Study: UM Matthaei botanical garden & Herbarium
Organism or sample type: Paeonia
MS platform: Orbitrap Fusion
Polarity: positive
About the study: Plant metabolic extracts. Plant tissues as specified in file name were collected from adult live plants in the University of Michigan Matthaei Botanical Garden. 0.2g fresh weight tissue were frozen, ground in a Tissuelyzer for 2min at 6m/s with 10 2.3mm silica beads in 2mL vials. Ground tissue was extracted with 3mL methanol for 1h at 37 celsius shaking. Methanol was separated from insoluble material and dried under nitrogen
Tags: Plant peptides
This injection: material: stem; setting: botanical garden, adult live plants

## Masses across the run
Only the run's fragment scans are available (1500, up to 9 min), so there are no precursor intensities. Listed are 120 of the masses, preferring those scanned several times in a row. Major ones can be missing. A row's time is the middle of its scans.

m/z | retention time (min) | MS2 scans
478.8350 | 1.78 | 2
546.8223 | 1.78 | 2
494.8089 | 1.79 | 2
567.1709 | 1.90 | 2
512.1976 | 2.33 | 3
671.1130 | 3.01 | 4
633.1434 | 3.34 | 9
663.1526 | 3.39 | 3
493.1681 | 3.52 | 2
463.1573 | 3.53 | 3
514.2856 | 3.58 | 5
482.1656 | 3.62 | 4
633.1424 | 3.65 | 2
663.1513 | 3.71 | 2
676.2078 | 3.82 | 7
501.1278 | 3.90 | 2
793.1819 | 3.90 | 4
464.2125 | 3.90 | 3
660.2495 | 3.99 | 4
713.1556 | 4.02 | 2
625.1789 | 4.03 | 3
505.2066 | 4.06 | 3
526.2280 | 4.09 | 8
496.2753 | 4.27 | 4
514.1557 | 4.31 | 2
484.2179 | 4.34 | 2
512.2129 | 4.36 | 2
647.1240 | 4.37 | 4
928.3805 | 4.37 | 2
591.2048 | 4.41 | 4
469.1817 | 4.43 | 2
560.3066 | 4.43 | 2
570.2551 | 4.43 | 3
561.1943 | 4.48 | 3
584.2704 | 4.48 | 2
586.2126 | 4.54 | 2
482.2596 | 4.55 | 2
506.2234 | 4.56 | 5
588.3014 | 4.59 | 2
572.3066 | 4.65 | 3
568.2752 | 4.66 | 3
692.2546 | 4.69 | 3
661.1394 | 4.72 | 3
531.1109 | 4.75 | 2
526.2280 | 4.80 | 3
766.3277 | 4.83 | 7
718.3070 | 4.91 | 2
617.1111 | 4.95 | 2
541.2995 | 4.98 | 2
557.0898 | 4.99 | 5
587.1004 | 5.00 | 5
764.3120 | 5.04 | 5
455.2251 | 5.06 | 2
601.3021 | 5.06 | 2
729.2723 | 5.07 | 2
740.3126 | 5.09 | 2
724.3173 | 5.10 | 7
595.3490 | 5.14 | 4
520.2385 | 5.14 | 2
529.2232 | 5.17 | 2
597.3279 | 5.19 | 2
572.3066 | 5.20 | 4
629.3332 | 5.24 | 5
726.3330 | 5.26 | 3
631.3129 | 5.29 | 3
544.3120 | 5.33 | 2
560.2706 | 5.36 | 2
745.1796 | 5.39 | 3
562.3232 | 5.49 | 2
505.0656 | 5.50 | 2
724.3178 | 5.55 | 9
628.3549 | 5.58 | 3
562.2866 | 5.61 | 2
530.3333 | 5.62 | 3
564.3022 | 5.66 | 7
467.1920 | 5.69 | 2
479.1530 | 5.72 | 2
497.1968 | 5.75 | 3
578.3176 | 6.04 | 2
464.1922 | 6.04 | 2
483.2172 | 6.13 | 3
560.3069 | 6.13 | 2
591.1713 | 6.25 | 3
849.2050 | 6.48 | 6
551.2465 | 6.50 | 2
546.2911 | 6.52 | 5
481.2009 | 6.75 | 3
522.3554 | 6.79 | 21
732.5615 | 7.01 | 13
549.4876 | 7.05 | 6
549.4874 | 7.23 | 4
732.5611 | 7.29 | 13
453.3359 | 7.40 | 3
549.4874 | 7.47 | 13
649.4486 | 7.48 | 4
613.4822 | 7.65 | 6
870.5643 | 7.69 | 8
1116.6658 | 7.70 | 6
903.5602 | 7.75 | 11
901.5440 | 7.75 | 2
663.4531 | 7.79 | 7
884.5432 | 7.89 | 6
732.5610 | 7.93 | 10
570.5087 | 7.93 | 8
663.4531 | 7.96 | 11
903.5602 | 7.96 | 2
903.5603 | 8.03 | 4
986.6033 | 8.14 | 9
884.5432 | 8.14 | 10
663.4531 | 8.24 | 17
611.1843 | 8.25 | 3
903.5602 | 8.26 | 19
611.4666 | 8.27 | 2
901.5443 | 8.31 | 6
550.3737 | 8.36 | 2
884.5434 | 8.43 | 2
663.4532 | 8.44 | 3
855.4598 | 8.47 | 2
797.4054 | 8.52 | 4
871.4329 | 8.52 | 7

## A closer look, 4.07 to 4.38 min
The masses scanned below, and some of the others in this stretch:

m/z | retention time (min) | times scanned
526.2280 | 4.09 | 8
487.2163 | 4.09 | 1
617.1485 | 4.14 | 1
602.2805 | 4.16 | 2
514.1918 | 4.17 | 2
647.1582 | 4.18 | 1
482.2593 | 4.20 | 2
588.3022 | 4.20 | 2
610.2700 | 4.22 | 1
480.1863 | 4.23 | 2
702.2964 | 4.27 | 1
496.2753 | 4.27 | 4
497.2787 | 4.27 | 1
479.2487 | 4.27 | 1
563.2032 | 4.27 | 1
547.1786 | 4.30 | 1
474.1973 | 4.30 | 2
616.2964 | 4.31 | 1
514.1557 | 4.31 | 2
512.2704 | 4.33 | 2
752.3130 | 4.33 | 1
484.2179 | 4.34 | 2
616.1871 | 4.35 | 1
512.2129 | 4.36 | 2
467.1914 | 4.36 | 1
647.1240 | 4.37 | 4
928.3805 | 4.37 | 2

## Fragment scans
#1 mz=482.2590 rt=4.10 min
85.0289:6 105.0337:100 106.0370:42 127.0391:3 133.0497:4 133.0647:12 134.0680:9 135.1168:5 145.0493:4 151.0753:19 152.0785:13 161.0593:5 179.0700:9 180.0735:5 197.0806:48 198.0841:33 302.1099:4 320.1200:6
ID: C21H40NO11+; most likely C21H36O11 as [M+NH4]+. No structure assigned. A better scan would help confirm this.
Peaks:
- 85.0289 = C4H5O2+
- 105.0337 = C7H5O+
- 133.0647 = C9H9O+
- 135.1168 = C10H15+
- 145.0493 = C6H9O4+
- 151.0753 = C9H11O2+
- 161.0593 = C10H9O2+
- 179.0700 = C10H11O3+
- 197.0806 = C10H13O4+
- 302.1099 = C9H20NO10+
- 320.1200 = C9H22NO11+

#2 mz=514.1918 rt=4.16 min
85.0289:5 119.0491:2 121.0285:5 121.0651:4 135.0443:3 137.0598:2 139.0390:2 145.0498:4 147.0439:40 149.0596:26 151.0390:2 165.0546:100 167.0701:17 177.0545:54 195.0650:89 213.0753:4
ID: C23H32NO12+; most likely C23H28O12 as [M+NH4]+. No structure assigned.
Peaks:
- 85.0289 = C4H5O2+
- 121.0285 = C7H5O2+
- 121.0651 = C8H9O+
- 145.0498 = C6H9O4+
- 147.0439 = C9H7O2+
- 149.0596 = C9H9O2+
- 165.0546 = C9H9O3+
- 167.0701 = C9H11O3+
- 177.0545 = C10H9O3+
- 195.0650 = C10H11O4+

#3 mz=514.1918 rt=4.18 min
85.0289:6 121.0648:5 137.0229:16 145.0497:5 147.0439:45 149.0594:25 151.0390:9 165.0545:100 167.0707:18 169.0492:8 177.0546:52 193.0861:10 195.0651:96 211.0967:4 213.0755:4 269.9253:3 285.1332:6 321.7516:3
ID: C23H32NO12+; most likely C23H28O12 as [M+NH4]+. No structure assigned.
Peaks:
- 85.0289 = C4H5O2+
- 121.0648 = C8H9O+
- 137.0229 = C7H5O3+
- 145.0497 = C6H9O4+
- 147.0439 = C9H7O2+
- 149.0594 = C9H9O2+
- 151.0390 = C8H7O3+
- 165.0545 = C9H9O3+
- 167.0707 = C9H11O3+
- 169.0492 = C8H9O4+
- 177.0546 = C10H9O3+
- 193.0861 = C11H13O3+
- 195.0651 = C10H11O4+
- 285.1332 = C14H21O6+

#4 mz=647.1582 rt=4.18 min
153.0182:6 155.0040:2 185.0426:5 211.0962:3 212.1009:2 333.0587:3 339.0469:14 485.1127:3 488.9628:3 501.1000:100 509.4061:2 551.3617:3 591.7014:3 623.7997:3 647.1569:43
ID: Ion formula C28H32NaO16+; adduct and structure open.
Peaks:
- 153.0182 = C7H5O4+
- 185.0426 = C6H10NaO5+
- 339.0469 = C16H12NaO7+
- 501.1000 = C22H22NaO12+
- 647.1569 = C28H32NaO16+ precursor

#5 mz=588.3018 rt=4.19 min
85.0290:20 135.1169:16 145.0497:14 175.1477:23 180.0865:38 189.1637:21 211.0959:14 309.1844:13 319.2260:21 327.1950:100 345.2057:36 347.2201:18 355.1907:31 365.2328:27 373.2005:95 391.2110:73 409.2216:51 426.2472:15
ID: Ion formula C28H46NO12+; adduct and structure open.
Peaks:
- 85.0290 = C4H5O2+
- 135.1169 = C10H15+
- 145.0497 = C6H9O4+
- 175.1477 = C13H19+
- 180.0865 = C6H14NO5+
- 189.1637 = C14H21+
- 211.0959 = C11H15O4+
- 309.1844 = C21H25O2+
- 319.2260 = C20H31O3+
- 345.2057 = C21H29O4+
- 365.2328 = C21H33O5+
- 391.2110 = C22H31O6+
- 409.2216 = C22H33O7+
- 426.2472 = C22H36NO7+

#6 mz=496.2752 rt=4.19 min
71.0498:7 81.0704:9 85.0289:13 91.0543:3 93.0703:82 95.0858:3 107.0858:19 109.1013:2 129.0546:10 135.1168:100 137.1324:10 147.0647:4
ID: C22H42NO11+; most likely C22H38O11 as [M+NH4]+. No structure assigned.
Peaks:
- 71.0498 = C4H7O+
- 81.0704 = C6H9+
- 85.0289 = C4H5O2+
- 93.0703 = C7H9+
- 107.0858 = C8H11+
- 129.0546 = C6H9O3+
- 135.1168 = C10H15+
- 137.1324 = C10H17+
- 147.0647 = C6H11O4+

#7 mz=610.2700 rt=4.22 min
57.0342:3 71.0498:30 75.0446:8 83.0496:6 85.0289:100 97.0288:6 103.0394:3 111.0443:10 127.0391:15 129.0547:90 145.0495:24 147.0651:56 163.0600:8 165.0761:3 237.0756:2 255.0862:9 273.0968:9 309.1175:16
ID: C26H44NO15+; most likely C26H40O15 as [M+NH4]+. No structure assigned.
Peaks:
- 71.0498 = C4H7O+
- 75.0446 = C3H7O2+
- 83.0496 = C5H7O+
- 85.0289 = C4H5O2+
- 97.0288 = C5H5O2+
- 111.0443 = C6H7O2+
- 127.0391 = C6H7O3+
- 129.0547 = C6H9O3+
- 145.0495 = C6H9O4+
- 147.0651 = C6H11O4+
- 163.0600 = C6H11O5+
- 255.0862 = C12H15O6+
- 273.0968 = C12H17O7+
- 309.1175 = C12H21O9+

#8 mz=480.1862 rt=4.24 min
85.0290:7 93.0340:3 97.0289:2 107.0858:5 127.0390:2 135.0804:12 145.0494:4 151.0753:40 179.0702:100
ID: C23H30NO10+; most likely C23H26O10 as [M+NH4]+. No structure assigned.
Peaks:
- 85.0290 = C4H5O2+
- 107.0858 = C8H11+
- 135.0804 = C9H11O+
- 145.0494 = C6H9O4+
- 151.0753 = C9H11O2+
- 179.0702 = C10H11O3+
Ranked candidates for C23H26O10 [M+NH4]+:
- CC12CC3OC(=O)C4(COC(=O)c5ccccc5)C3CC14OC1C(OC(CO)C(O)C1O)O2: 0.07
- CC12CC(=O)C3CC(COC(=O)c4ccccc4)(C3O1)C21OC2OC(CO)C(O)C(O)C2O1: 0.06
- not listed: 0.87

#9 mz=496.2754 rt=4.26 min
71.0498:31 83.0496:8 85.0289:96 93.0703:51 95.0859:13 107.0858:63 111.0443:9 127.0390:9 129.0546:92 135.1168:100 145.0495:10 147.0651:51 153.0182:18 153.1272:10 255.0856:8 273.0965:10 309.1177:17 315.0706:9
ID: C22H42NO11+; most likely C22H38O11 as [M+NH4]+. No structure assigned.
Peaks:
- 71.0498 = C4H7O+
- 83.0496 = C5H7O+
- 85.0289 = C4H5O2+
- 93.0703 = C7H9+
- 95.0859 = C7H11+
- 107.0858 = C8H11+
- 111.0443 = C6H7O2+
- 127.0390 = C6H7O3+
- 129.0546 = C6H9O3+
- 135.1168 = C10H15+
- 145.0495 = C6H9O4+
- 147.0651 = C6H11O4+
- 153.0182 = C7H5O4+
- 153.1272 = C10H17O+
- 255.0856 = C12H15O6+
- 309.1177 = C12H21O9+

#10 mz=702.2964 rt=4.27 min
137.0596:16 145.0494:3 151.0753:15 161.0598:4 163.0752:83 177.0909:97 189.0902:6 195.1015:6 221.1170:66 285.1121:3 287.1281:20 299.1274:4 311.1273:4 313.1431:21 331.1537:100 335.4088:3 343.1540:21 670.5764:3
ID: C32H48NO16+; most likely C32H44O16 as [M+NH4]+. No structure assigned.
Peaks:
- 137.0596 = C8H9O2+
- 151.0753 = C9H11O2+
- 161.0598 = C10H9O2+
- 163.0752 = C10H11O2+
- 177.0909 = C11H13O2+
- 195.1015 = C11H15O3+
- 221.1170 = C13H17O3+
- 287.1281 = C17H19O4+
- 299.1274 = C18H19O4+
- 311.1273 = C19H19O4+
- 313.1431 = C19H21O4+
- 331.1537 = C19H23O5+
- 343.1540 = C20H23O5+

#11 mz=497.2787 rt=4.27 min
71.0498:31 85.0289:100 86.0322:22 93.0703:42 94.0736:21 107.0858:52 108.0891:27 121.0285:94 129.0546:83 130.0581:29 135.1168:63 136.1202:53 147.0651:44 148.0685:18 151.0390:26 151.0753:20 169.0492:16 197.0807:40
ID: Low-mass fragments fit 135.1168 C10H15+, 107.0858 C8H11+, 93.0703 C7H9+, 85.0289 C4H5O2+, 71.0498 C4H7O+.

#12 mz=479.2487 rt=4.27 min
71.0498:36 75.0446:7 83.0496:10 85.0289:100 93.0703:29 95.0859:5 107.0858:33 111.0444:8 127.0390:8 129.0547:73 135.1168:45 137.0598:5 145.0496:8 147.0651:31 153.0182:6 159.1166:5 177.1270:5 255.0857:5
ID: Appears at about the same time as scan 6, and the two masses fit one molecule, C22H38O11, as [M+NH4]+ there and [M+H]+ here. The ion is then C22H39O11+.
Peaks:
- 71.0498 = C4H7O+
- 83.0496 = C5H7O+
- 85.0289 = C4H5O2+
- 93.0703 = C7H9+
- 95.0859 = C7H11+
- 107.0858 = C8H11+
- 111.0444 = C6H7O2+
- 127.0390 = C6H7O3+
- 129.0547 = C6H9O3+
- 135.1168 = C10H15+
- 145.0496 = C6H9O4+
- 147.0651 = C6H11O4+
- 159.1166 = C12H15+
- 177.1270 = C12H17O+
- 255.0857 = C12H15O6+

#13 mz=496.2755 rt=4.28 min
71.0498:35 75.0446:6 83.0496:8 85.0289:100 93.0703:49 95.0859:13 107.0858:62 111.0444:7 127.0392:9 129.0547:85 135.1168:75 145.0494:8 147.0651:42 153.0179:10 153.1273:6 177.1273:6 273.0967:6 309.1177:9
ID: C22H42NO11+; most likely C22H38O11 as [M+NH4]+. No structure assigned.
Peaks:
- 71.0498 = C4H7O+
- 75.0446 = C3H7O2+
- 83.0496 = C5H7O+
- 85.0289 = C4H5O2+
- 93.0703 = C7H9+
- 95.0859 = C7H11+
- 107.0858 = C8H11+
- 111.0444 = C6H7O2+
- 127.0392 = C6H7O3+
- 129.0547 = C6H9O3+
- 135.1168 = C10H15+
- 145.0494 = C6H9O4+
- 147.0651 = C6H11O4+
- 153.0179 = C7H5O4+
- 153.1273 = C10H17O+
- 177.1273 = C12H17O+
- 309.1177 = C12H21O9+

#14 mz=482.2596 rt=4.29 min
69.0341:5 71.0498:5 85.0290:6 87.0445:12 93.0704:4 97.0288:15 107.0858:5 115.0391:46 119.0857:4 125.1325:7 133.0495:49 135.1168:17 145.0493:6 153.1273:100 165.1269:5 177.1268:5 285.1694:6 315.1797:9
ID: C21H40NO11+; most likely C21H36O11 as [M+NH4]+. No structure assigned.
Peaks:
- 69.0341 = C4H5O+
- 71.0498 = C4H7O+
- 85.0290 = C4H5O2+
- 87.0445 = C4H7O2+
- 93.0704 = C7H9+
- 97.0288 = C5H5O2+
- 107.0858 = C8H11+
- 115.0391 = C5H7O3+
- 119.0857 = C9H11+
- 125.1325 = C9H17+
- 133.0495 = C5H9O4+
- 135.1168 = C10H15+
- 145.0493 = C6H9O4+
- 153.1273 = C10H17O+
- 165.1269 = C11H17O+
- 177.1268 = C12H17O+
- 285.1694 = C15H25O5+
- 315.1797 = C16H27O6+

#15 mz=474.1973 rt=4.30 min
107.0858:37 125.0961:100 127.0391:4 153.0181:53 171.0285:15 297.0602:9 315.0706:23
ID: C21H32NO11+; most likely C21H28O11 as [M+NH4]+. No structure assigned.
Peaks:
- 107.0858 = C8H11+
- 125.0961 = C8H13O+
- 153.0181 = C7H5O4+
- 171.0285 = C7H7O5+
- 297.0602 = C13H13O8+
- 315.0706 = C13H15O9+

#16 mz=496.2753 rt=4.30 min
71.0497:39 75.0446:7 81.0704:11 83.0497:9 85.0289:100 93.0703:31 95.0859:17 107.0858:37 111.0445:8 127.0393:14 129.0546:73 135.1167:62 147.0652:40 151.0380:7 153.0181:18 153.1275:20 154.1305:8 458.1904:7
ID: C22H42NO11+; most likely C22H38O11 as [M+NH4]+. No structure assigned.
Peaks:
- 71.0497 = C4H7O+
- 75.0446 = C3H7O2+
- 81.0704 = C6H9+
- 83.0497 = C5H7O+
- 85.0289 = C4H5O2+
- 93.0703 = C7H9+
- 95.0859 = C7H11+
- 107.0858 = C8H11+
- 111.0445 = C6H7O2+
- 127.0393 = C6H7O3+
- 129.0546 = C6H9O3+
- 135.1167 = C10H15+
- 147.0652 = C6H11O4+
- 153.0181 = C7H5O4+
- 153.1275 = C10H17O+

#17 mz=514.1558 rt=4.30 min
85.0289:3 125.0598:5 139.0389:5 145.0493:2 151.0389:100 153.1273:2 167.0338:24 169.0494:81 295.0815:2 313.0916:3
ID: C22H28NO13+; most likely C22H24O13 as [M+NH4]+. No structure assigned.
Peaks:
- 125.0598 = C7H9O2+
- 139.0389 = C7H7O3+
- 151.0389 = C8H7O3+
- 167.0338 = C8H7O4+
- 169.0494 = C8H9O4+
Ranked candidates for C22H24O13 [M+NH4]+:
- COc1cc(C(=O)Oc2cc(OC3OC(CO)C(O)C(O)C3O)cc(O)c2CC(=O)O)ccc1O: 0.12
- not listed: 0.88

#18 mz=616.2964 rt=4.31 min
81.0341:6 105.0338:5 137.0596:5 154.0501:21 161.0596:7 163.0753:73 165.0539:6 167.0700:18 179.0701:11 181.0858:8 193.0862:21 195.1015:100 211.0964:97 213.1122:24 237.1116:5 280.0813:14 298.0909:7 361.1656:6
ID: Ion formula C29H46NO13+; adduct and structure open.
Peaks:
- 81.0341 = C5H5O+
- 105.0338 = C7H5O+
- 137.0596 = C8H9O2+
- 154.0501 = C7H8NO3+
- 161.0596 = C10H9O2+
- 163.0753 = C10H11O2+
- 165.0539 = C9H9O3+
- 167.0700 = C9H11O3+
- 179.0701 = C10H11O3+
- 181.0858 = C10H13O3+
- 193.0862 = C11H13O3+
- 195.1015 = C11H15O3+
- 211.0964 = C11H15O4+
- 213.1122 = C11H17O4+
- 237.1116 = C13H17O4+
- 280.0813 = C13H14NO6+
- 298.0909 = C13H16NO7+
- 361.1656 = C20H25O6+

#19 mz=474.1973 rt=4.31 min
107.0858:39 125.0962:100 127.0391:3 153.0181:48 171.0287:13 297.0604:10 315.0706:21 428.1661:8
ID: C21H32NO11+; most likely C21H28O11 as [M+NH4]+. No structure assigned.
Peaks:
- 107.0858 = C8H11+
- 125.0962 = C8H13O+
- 153.0181 = C7H5O4+
- 171.0287 = C7H7O5+
- 297.0604 = C13H13O8+
- 315.0706 = C13H15O9+

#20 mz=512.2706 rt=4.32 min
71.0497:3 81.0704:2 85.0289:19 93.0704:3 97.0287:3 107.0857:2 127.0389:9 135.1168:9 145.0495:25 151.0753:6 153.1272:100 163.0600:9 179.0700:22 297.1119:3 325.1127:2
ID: C22H42NO12+; most likely C22H38O12 as [M+NH4]+. No structure assigned.
Peaks:
- 85.0289 = C4H5O2+
- 127.0389 = C6H7O3+
- 135.1168 = C10H15+
- 145.0495 = C6H9O4+
- 151.0753 = C9H11O2+
- 153.1272 = C10H17O+
- 163.0600 = C6H11O5+
- 179.0700 = C10H11O3+

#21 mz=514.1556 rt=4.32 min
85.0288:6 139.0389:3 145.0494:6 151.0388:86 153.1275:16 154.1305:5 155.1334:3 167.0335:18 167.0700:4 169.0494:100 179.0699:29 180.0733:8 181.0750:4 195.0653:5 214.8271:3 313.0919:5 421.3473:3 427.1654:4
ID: C22H28NO13+; most likely C22H24O13 as [M+NH4]+. No structure assigned.
Peaks:
- 85.0288 = C4H5O2+
- 145.0494 = C6H9O4+
- 151.0388 = C8H7O3+
- 153.1275 = C10H17O+
- 167.0335 = C8H7O4+
- 169.0494 = C8H9O4+
- 179.0699 = C10H11O3+
- 195.0653 = C10H11O4+
- 313.0919 = C14H17O8+
Ranked candidates for C22H24O13 [M+NH4]+:
- COc1cc(C(=O)Oc2cc(OC3OC(CO)C(O)C(O)C3O)cc(O)c2CC(=O)O)ccc1O: 0.12
- not listed: 0.88

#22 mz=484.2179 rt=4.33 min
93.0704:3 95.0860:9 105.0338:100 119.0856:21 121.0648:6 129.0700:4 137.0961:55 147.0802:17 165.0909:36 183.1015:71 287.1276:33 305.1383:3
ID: C23H34NO10+; most likely C23H30O10 as [M+NH4]+. No structure assigned. Likely class: Prenol lipids.
Peaks:
- 95.0860 = C7H11+
- 105.0338 = C7H5O+
- 119.0856 = C9H11+
- 121.0648 = C8H9O+
- 137.0961 = C9H13O+
- 147.0802 = C10H11O+
- 165.0909 = C10H13O2+
- 183.1015 = C10H15O3+
- 287.1276 = C17H19O4+
Ranked candidates for C23H30O10 [M+NH4]+:
- CC12CC(O)C3CC1(OC1OC(CO)C(O)C(O)C1O)C3(COC(=O)c1ccccc1)CO2: 0.07
- O=CC1(C=COC2OC(CO)C(O)C(O)C2O)CCC(COC(=O)c2ccccc2)CC1O (in silico): 0.03
- not listed: 0.90

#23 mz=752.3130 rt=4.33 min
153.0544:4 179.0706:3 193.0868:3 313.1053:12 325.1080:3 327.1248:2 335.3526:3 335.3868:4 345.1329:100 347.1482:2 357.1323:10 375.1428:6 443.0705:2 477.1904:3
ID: C36H50NO16+; most likely C36H46O16 as [M+NH4]+. No structure assigned.
Peaks:
- 345.1329 = C19H21O6+
- 357.1323 = C20H21O6+
- 375.1428 = C20H23O7+

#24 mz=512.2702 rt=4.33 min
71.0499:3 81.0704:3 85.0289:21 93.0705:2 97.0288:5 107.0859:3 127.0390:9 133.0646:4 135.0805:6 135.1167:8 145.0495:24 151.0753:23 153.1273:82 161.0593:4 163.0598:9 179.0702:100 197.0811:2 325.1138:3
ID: C22H42NO12+; most likely C22H38O12 as [M+NH4]+. No structure assigned.
Peaks:
- 85.0289 = C4H5O2+
- 97.0288 = C5H5O2+
- 127.0390 = C6H7O3+
- 135.0805 = C9H11O+
- 135.1167 = C10H15+
- 145.0495 = C6H9O4+
- 151.0753 = C9H11O2+
- 153.1273 = C10H17O+
- 163.0598 = C6H11O5+
- 179.0702 = C10H11O3+

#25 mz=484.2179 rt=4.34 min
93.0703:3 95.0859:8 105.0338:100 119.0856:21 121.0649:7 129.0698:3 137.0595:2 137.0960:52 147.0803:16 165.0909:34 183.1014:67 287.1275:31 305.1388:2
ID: C23H34NO10+; most likely C23H30O10 as [M+NH4]+. No structure assigned.
Peaks:
- 95.0859 = C7H11+
- 105.0338 = C7H5O+
- 119.0856 = C9H11+
- 121.0649 = C8H9O+
- 137.0960 = C9H13O+
- 147.0803 = C10H11O+
- 165.0909 = C10H13O2+
- 183.1014 = C10H15O3+
- 287.1275 = C17H19O4+
Ranked candidates for C23H30O10 [M+NH4]+:
- CC12CC(O)C3CC1(OC1OC(CO)C(O)C(O)C1O)C3(COC(=O)c1ccccc1)CO2: 0.07
- O=CC1(C=COC2OC(CO)C(O)C(O)C2O)CCC(COC(=O)c2ccccc2)CC1O (in silico): 0.03
- not listed: 0.90

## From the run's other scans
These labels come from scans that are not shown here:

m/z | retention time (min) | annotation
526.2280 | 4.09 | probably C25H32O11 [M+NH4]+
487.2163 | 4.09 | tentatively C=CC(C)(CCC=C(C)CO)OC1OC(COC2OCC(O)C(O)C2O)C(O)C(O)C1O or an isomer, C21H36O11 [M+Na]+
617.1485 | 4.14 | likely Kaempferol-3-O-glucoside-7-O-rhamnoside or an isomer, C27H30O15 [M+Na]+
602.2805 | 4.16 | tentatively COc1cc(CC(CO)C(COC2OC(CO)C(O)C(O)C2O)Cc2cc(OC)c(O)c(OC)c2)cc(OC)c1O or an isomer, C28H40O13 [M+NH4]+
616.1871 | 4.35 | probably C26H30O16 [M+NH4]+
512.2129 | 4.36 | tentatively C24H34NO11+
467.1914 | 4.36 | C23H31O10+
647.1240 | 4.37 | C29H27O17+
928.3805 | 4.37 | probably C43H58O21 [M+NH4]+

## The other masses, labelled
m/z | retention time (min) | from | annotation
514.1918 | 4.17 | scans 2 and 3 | probably C23H28O12 [M+NH4]+
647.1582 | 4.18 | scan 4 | C28H32NaO16+
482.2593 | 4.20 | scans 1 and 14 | probably C21H36O11 [M+NH4]+
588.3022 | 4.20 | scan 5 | C28H46NO12+
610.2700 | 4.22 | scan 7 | probably C26H40O15 [M+NH4]+
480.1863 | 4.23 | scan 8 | probably C23H26O10 [M+NH4]+
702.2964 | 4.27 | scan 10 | probably C32H44O16 [M+NH4]+
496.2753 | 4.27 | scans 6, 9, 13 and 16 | probably C22H38O11 [M+NH4]+
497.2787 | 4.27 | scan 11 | not assigned
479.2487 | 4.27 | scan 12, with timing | probably [M+H]+ of the molecule that gives 496.2753 (C22H38O11)
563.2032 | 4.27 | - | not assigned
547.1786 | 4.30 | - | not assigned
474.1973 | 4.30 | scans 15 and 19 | probably C21H28O11 [M+NH4]+
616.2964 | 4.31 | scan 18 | C29H46NO13+
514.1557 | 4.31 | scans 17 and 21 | probably C22H24O13 [M+NH4]+
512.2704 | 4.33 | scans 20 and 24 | probably C22H38O12 [M+NH4]+
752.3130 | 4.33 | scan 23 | probably C36H46O16 [M+NH4]+
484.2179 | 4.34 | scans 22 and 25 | probably C23H30O10 [M+NH4]+

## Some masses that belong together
- At 4.27 min, 2 masses probably come from one molecule, C22H38O11: 496.2753 [M+NH4]+ and 479.2487 [M+H]+.